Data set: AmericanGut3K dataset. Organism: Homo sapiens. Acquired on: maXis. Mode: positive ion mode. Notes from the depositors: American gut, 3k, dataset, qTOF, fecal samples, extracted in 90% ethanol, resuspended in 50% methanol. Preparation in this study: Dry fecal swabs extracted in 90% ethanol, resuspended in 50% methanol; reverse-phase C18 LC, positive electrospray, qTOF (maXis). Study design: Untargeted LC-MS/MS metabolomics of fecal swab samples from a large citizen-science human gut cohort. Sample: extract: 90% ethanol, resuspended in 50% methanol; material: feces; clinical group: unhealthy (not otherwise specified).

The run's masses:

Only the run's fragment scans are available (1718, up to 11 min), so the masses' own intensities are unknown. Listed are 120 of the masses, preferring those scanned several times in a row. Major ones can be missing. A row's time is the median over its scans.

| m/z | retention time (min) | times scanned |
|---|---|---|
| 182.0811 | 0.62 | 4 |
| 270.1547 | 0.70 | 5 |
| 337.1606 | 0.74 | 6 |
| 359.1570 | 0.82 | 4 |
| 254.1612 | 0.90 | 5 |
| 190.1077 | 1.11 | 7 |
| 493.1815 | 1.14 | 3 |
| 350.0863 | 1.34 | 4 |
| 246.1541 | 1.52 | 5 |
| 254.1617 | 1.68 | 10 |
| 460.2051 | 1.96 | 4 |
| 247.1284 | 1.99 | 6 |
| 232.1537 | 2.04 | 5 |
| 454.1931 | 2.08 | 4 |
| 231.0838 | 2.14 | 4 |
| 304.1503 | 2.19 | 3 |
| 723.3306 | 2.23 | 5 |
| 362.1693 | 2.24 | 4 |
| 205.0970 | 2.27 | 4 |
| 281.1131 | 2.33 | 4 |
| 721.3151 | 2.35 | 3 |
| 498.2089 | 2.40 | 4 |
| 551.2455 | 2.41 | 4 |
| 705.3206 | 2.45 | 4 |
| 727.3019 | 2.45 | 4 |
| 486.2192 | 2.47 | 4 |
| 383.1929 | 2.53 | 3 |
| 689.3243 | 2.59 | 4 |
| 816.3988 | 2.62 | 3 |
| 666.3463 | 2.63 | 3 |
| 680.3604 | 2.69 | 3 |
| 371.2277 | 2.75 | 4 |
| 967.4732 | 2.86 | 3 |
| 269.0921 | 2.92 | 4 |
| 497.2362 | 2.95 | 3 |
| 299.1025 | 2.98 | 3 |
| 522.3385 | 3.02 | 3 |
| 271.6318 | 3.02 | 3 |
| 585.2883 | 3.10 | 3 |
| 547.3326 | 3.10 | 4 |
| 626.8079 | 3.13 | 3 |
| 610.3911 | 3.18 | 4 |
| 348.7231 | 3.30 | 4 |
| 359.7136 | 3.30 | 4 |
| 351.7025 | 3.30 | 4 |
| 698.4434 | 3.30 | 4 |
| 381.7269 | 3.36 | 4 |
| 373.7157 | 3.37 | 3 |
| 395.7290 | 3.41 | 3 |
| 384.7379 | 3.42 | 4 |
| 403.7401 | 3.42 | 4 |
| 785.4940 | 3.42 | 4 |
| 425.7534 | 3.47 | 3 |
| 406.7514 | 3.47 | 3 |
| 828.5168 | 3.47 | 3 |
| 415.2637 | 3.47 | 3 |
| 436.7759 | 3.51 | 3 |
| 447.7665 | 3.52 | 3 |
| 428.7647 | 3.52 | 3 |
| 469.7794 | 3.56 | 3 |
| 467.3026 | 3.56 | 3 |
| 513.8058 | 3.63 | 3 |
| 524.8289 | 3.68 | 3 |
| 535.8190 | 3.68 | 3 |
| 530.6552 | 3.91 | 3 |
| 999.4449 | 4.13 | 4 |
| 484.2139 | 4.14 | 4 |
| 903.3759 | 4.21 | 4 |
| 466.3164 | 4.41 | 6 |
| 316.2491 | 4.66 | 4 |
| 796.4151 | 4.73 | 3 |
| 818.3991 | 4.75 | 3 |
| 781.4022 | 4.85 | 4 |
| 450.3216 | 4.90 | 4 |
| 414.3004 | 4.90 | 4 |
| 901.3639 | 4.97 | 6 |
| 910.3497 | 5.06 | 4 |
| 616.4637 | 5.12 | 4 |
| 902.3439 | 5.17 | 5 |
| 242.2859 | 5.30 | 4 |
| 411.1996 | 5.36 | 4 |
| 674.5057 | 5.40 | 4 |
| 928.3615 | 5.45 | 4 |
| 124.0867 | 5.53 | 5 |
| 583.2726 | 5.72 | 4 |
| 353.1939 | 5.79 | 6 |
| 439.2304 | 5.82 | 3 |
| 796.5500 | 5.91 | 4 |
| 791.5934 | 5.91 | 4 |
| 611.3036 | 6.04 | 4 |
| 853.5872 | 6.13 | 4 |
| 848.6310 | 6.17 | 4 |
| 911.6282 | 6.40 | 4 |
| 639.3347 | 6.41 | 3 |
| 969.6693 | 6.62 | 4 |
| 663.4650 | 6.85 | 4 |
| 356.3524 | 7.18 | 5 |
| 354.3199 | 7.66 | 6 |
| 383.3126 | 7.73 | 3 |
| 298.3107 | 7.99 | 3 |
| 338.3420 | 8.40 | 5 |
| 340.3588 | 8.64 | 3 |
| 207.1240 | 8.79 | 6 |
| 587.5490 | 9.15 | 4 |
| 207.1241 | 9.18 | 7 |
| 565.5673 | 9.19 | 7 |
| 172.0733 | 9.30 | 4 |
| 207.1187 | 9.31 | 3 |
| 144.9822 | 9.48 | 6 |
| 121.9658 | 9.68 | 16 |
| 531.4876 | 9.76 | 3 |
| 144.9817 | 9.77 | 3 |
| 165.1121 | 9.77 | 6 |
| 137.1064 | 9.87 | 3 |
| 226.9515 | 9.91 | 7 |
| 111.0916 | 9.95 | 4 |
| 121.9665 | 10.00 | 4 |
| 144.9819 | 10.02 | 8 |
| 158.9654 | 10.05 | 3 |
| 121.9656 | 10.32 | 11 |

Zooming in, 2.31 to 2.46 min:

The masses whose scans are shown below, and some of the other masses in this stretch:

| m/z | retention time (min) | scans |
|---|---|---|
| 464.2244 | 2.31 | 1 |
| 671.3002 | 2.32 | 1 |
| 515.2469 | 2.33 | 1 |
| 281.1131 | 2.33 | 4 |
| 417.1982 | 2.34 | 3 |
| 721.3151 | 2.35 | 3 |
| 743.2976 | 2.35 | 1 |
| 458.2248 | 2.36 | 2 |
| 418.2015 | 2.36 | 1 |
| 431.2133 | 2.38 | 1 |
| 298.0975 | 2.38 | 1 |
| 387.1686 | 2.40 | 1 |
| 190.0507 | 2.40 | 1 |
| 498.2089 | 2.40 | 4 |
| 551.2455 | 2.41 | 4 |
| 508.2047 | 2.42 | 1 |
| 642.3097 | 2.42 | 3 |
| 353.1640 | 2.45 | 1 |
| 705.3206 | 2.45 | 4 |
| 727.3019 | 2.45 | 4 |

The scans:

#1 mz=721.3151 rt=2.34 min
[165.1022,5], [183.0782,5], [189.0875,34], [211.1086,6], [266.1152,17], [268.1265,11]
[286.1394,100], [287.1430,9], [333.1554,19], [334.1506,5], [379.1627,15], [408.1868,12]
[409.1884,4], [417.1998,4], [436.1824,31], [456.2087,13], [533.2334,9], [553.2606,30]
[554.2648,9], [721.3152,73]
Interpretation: Fragments: 334.1506 C15H20N5O4+, 266.1152 C13H12N7+, 165.1022 C9H13N2O+. Likely formula C31H44N8O12 ([M+H]+, ion C31H45N8O12+).
Ranked candidates for C31H44N8O12 [M+H]+:
  O=C(O)CNC(=O)C1CC(O)CN1C(=O)C1CCCN1C(=O)CNC(=O)C1CC(O)CN1C(=O)C1CCCN1C(=O)CNC(=O)C1CCC(=O)N1 (in silico), p=0.10
  other, p=0.90

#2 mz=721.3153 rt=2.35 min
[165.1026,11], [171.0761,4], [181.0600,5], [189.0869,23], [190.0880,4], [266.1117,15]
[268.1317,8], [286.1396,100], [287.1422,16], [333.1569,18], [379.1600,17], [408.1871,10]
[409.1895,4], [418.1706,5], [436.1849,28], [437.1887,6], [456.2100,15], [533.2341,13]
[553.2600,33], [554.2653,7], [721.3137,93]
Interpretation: Likely formula C31H44N8O12 ([M+H]+, ion C31H45N8O12+).
Ranked candidates for C31H44N8O12 [M+H]+:
  O=C(O)CNC(=O)C1CC(O)CN1C(=O)C1CCCN1C(=O)CNC(=O)C1CC(O)CN1C(=O)C1CCCN1C(=O)CNC(=O)C1CCC(=O)N1 (in silico), p=0.10
  other, p=0.90

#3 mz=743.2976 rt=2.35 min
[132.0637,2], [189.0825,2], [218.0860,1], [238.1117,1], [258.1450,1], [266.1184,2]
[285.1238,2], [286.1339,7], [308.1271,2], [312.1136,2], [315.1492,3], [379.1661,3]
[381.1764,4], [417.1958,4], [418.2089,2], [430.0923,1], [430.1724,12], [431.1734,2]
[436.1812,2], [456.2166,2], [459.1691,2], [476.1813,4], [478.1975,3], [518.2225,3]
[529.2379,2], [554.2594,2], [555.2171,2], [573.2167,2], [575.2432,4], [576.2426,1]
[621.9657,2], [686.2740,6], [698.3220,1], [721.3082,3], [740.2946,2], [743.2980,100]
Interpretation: Appears at about the same time as scan 1, and together they fit one molecule, C31H44N8O12, as [M+H]+ there and [M+Na]+ here. That would make the ion C31H44N8NaO12+.

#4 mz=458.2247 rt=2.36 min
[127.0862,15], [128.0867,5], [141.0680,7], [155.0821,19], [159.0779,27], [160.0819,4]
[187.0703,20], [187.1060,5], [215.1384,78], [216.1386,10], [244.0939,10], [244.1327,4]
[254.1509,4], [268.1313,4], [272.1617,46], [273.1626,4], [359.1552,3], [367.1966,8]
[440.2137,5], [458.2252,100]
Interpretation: Best ion formula, uncertain: C19H32N5O8+. Likely class: Polypeptides.

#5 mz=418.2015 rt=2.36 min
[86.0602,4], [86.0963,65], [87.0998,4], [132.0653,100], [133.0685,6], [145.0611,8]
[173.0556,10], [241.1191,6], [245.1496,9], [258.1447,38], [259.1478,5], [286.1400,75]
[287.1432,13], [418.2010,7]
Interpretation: Likely formula C17H28N4O8 ([M+H]+, ion C17H29N4O8+). What was isolated is the M+1 isotope of that ion.

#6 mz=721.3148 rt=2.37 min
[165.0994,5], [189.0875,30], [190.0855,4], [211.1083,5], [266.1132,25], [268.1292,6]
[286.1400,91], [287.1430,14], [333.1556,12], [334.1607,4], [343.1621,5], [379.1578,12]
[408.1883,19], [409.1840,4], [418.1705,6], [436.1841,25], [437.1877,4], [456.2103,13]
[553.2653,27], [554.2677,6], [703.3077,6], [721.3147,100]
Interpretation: Likely formula C31H44N8O12 ([M+H]+, ion C31H45N8O12+).
Ranked candidates for C31H44N8O12 [M+H]+:
  O=C(O)CNC(=O)C1CC(O)CN1C(=O)C1CCCN1C(=O)CNC(=O)C1CC(O)CN1C(=O)C1CCCN1C(=O)CNC(=O)C1CCC(=O)N1 (in silico), p=0.10
  other, p=0.90

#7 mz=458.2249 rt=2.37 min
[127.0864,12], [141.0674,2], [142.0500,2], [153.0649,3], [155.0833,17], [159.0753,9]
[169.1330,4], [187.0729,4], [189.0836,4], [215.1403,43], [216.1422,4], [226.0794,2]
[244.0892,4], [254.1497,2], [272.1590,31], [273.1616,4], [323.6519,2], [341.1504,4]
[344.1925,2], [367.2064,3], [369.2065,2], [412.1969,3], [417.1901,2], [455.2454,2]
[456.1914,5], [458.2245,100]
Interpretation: Best ion formula, uncertain: C19H32N5O8+. A better scan would help confirm this.

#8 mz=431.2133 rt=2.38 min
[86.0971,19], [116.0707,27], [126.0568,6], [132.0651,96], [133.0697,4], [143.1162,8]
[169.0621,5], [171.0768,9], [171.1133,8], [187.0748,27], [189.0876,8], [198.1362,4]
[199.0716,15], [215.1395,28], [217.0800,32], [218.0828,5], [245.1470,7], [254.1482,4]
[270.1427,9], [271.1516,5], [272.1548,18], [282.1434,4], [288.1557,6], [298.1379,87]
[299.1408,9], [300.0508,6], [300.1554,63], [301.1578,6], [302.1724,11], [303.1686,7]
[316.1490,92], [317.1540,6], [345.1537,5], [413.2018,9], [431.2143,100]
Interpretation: Likely formula C18H30N4O8 ([M+H]+, ion C18H31N4O8+).

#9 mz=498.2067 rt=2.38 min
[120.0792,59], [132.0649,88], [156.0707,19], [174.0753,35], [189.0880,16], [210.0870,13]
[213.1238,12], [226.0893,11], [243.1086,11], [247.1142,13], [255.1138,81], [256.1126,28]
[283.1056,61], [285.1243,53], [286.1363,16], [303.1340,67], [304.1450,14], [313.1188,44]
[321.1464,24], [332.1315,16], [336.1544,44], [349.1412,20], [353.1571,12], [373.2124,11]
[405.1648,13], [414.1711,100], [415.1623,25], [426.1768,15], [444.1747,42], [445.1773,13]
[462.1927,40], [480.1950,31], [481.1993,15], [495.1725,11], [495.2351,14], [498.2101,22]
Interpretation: Neutral losses: H2O to 480.1950, 3 H2O to 444.1747, C6H10O5 to 336.1544. Peaks explained: 303.1340 C16H19N2O4+, 132.0649 C5H10NO3+. Best ion formula, uncertain: C22H32N3O10+.

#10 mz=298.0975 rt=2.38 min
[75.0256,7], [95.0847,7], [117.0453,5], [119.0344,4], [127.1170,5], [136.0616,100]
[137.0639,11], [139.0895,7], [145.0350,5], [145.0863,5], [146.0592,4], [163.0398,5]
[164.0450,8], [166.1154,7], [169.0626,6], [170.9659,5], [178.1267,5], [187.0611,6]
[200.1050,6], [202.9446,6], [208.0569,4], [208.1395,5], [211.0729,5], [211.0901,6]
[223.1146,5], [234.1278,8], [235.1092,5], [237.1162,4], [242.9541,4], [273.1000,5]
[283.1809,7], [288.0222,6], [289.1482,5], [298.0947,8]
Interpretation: Peaks explained: 164.0450 C7H6N3O2+, 136.0616 C5H6N5+, 95.0847 C7H11+, 75.0256 C3H7S+. [M+H]+ of C11H15N5O3S; best candidate, uncertain: 5'-methylthioadenosine, CSCC1OC(n2cnc3c(N)ncnc32)C(O)C1O. Likely class: 5'-deoxyribonucleosides.
Ranked candidates for C11H15N5O3S [M+H]+:
  5'-methylthioadenosine, CSCC1OC(n2cnc3c(N)ncnc32)C(O)C1O, p=0.56
  CSC1C(O)C(CO)OC1n1cnc2c(N)ncnc21, p=0.08
  other, p=0.36

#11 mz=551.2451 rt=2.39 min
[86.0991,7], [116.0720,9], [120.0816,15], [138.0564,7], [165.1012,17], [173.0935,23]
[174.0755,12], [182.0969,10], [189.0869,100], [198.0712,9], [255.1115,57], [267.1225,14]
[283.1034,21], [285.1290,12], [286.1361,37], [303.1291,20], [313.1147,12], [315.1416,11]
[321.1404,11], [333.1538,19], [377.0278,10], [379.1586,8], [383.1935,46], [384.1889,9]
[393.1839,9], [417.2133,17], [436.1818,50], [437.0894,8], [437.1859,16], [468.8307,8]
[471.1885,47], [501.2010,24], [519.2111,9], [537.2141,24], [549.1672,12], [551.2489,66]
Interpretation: Formula candidates: C30H33F2N4O4+, score 0.44; C27H34F3N4O5+, score 0.10.

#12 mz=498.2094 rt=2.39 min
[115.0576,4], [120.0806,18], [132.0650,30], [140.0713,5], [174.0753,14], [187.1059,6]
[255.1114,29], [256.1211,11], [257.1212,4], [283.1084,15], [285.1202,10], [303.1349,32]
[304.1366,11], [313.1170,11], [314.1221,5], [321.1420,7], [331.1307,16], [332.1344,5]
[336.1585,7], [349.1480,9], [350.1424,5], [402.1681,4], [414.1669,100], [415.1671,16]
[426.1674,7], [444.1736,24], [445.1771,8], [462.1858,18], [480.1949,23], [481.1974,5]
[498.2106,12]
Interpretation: Neutral losses: 2 H2O to 462.1858. Best ion formula, uncertain: C22H32N3O10+.

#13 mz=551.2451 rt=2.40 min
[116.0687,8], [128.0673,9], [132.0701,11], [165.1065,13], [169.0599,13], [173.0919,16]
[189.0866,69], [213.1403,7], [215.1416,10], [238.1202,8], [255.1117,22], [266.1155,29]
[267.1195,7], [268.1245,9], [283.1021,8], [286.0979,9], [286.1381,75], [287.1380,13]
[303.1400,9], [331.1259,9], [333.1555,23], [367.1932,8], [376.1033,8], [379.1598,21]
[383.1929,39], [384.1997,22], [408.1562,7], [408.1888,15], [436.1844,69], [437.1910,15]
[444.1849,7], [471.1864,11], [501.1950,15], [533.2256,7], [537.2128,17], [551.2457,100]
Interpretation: By mass alone: 173.0919 C7H13N2O3+, 169.0599 C7H9N2O3+.

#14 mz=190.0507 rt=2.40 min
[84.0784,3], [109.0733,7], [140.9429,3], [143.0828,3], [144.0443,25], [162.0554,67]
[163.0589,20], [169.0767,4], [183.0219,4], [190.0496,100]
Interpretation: Neutral losses: CO to 162.0554, CH2O2 to 144.0443. Likely formula C10H7NO3 ([M+H]+, ion C10H8NO3+). A better scan would help confirm this.
Ranked candidates for C10H7NO3 [M+H]+:
  Kynurenic acid, O=C(O)c1cc(=O)c2ccccc2[nH]1, p=0.47
  8-hydroxy-2-quinolinecarboxylic acid, O=C(O)c1ccc2cccc(O)c2n1, p=0.09
  other, p=0.44

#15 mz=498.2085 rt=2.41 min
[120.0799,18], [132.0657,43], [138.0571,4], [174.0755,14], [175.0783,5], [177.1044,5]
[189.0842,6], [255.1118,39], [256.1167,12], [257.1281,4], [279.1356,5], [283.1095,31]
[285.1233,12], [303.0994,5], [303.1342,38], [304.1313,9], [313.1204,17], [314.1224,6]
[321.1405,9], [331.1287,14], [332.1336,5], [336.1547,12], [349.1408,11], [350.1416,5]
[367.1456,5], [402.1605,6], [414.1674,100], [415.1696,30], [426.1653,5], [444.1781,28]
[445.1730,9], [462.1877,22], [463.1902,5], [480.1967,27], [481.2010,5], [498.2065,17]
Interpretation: Neutral losses: H2O to 480.1967, 2 H2O to 462.1877, C6H10O5 to 336.1547. Peaks explained: 480.1967 C22H30N3O9+, 303.1342 C16H19N2O4+, 255.1118 C15H15N2O2+, 132.0657 C5H10NO3+. Best ion formula, uncertain: C22H32N3O10+.

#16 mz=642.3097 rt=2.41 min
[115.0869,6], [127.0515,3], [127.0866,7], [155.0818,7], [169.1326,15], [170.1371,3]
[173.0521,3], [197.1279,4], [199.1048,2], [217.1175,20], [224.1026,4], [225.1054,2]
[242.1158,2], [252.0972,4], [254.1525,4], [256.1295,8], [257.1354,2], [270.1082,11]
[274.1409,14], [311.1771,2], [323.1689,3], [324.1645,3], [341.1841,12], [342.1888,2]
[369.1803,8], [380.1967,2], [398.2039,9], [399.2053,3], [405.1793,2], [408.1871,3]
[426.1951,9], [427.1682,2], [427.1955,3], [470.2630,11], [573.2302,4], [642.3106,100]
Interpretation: Likely formula C27H43N7O11 ([M+H]+, ion C27H44N7O11+).

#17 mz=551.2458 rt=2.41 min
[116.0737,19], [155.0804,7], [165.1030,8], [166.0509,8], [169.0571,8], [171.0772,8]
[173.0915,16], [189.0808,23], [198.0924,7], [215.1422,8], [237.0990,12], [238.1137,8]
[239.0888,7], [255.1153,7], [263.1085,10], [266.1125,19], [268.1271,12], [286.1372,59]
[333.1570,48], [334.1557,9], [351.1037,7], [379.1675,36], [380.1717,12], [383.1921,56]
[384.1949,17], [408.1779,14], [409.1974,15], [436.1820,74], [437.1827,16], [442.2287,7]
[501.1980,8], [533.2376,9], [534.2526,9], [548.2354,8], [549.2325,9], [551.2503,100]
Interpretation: By mass alone: 173.0915 C7H13N2O3+. Formula candidates: C27H34F3N4O5+, score 0.10.

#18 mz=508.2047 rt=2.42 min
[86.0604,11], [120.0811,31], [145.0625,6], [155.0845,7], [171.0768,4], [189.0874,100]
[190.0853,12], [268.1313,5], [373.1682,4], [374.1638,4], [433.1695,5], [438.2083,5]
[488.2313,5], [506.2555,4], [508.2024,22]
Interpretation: By mass alone: 155.0845 C12H11+, 120.0811 C8H10N+, 86.0604 C4H8NO+. Possible markers: 120.0811 (phenylalanine immonium). Formula candidates: C28H28F2N3O4+, score 0.08.

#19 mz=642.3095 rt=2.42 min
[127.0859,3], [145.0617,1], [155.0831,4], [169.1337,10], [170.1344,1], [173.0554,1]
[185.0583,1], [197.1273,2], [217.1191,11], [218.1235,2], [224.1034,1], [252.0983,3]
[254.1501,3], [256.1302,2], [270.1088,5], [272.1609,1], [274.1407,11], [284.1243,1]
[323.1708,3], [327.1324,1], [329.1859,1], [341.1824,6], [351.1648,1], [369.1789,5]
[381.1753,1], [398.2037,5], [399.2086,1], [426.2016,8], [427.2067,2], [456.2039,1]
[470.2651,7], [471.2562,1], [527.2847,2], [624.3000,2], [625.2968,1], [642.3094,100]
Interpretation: Likely formula C27H43N7O11 ([M+H]+, ion C27H44N7O11+).

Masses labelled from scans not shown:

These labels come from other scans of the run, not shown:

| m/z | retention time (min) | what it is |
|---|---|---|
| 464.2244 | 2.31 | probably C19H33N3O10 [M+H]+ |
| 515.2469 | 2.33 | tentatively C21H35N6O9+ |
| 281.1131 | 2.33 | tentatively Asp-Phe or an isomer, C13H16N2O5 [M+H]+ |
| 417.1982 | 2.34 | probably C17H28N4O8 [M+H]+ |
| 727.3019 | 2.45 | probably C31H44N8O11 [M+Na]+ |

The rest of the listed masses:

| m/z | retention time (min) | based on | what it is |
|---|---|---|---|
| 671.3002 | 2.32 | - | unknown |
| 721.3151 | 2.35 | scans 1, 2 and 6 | probably C31H44N8O12 [M+H]+ |
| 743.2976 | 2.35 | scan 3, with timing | probably [M+Na]+ of the molecule that gives 721.3151 (C31H44N8O12) |
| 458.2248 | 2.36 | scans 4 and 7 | tentatively C19H32N5O8+ |
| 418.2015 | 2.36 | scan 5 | perhaps an isotope peak of C17H29N4O8+ |
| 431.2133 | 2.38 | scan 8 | probably C18H30N4O8 [M+H]+ |
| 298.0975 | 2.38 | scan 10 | tentatively 5'-methylthioadenosine, C11H15N5O3S [M+H]+ |
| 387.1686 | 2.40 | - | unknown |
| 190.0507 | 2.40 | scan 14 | probably C10H7NO3 [M+H]+ |
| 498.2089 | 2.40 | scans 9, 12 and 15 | tentatively C22H32N3O10+ |
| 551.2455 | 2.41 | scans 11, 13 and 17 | unknown |
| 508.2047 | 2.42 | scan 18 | unknown |
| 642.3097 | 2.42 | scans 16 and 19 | probably C27H43N7O11 [M+H]+ |
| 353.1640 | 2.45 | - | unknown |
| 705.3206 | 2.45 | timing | probably [M+H]+ of the molecule that gives 727.3019 (C31H44N8O11) |

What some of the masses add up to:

- At 2.35 min, 2 masses probably come from one molecule, C31H44N8O12: 721.3151 [M+H]+ and 743.2976 [M+Na]+.
- At 2.45 min, 2 masses probably come from one molecule, C31H44N8O11: 727.3019 [M+Na]+ and 705.3206 [M+H]+.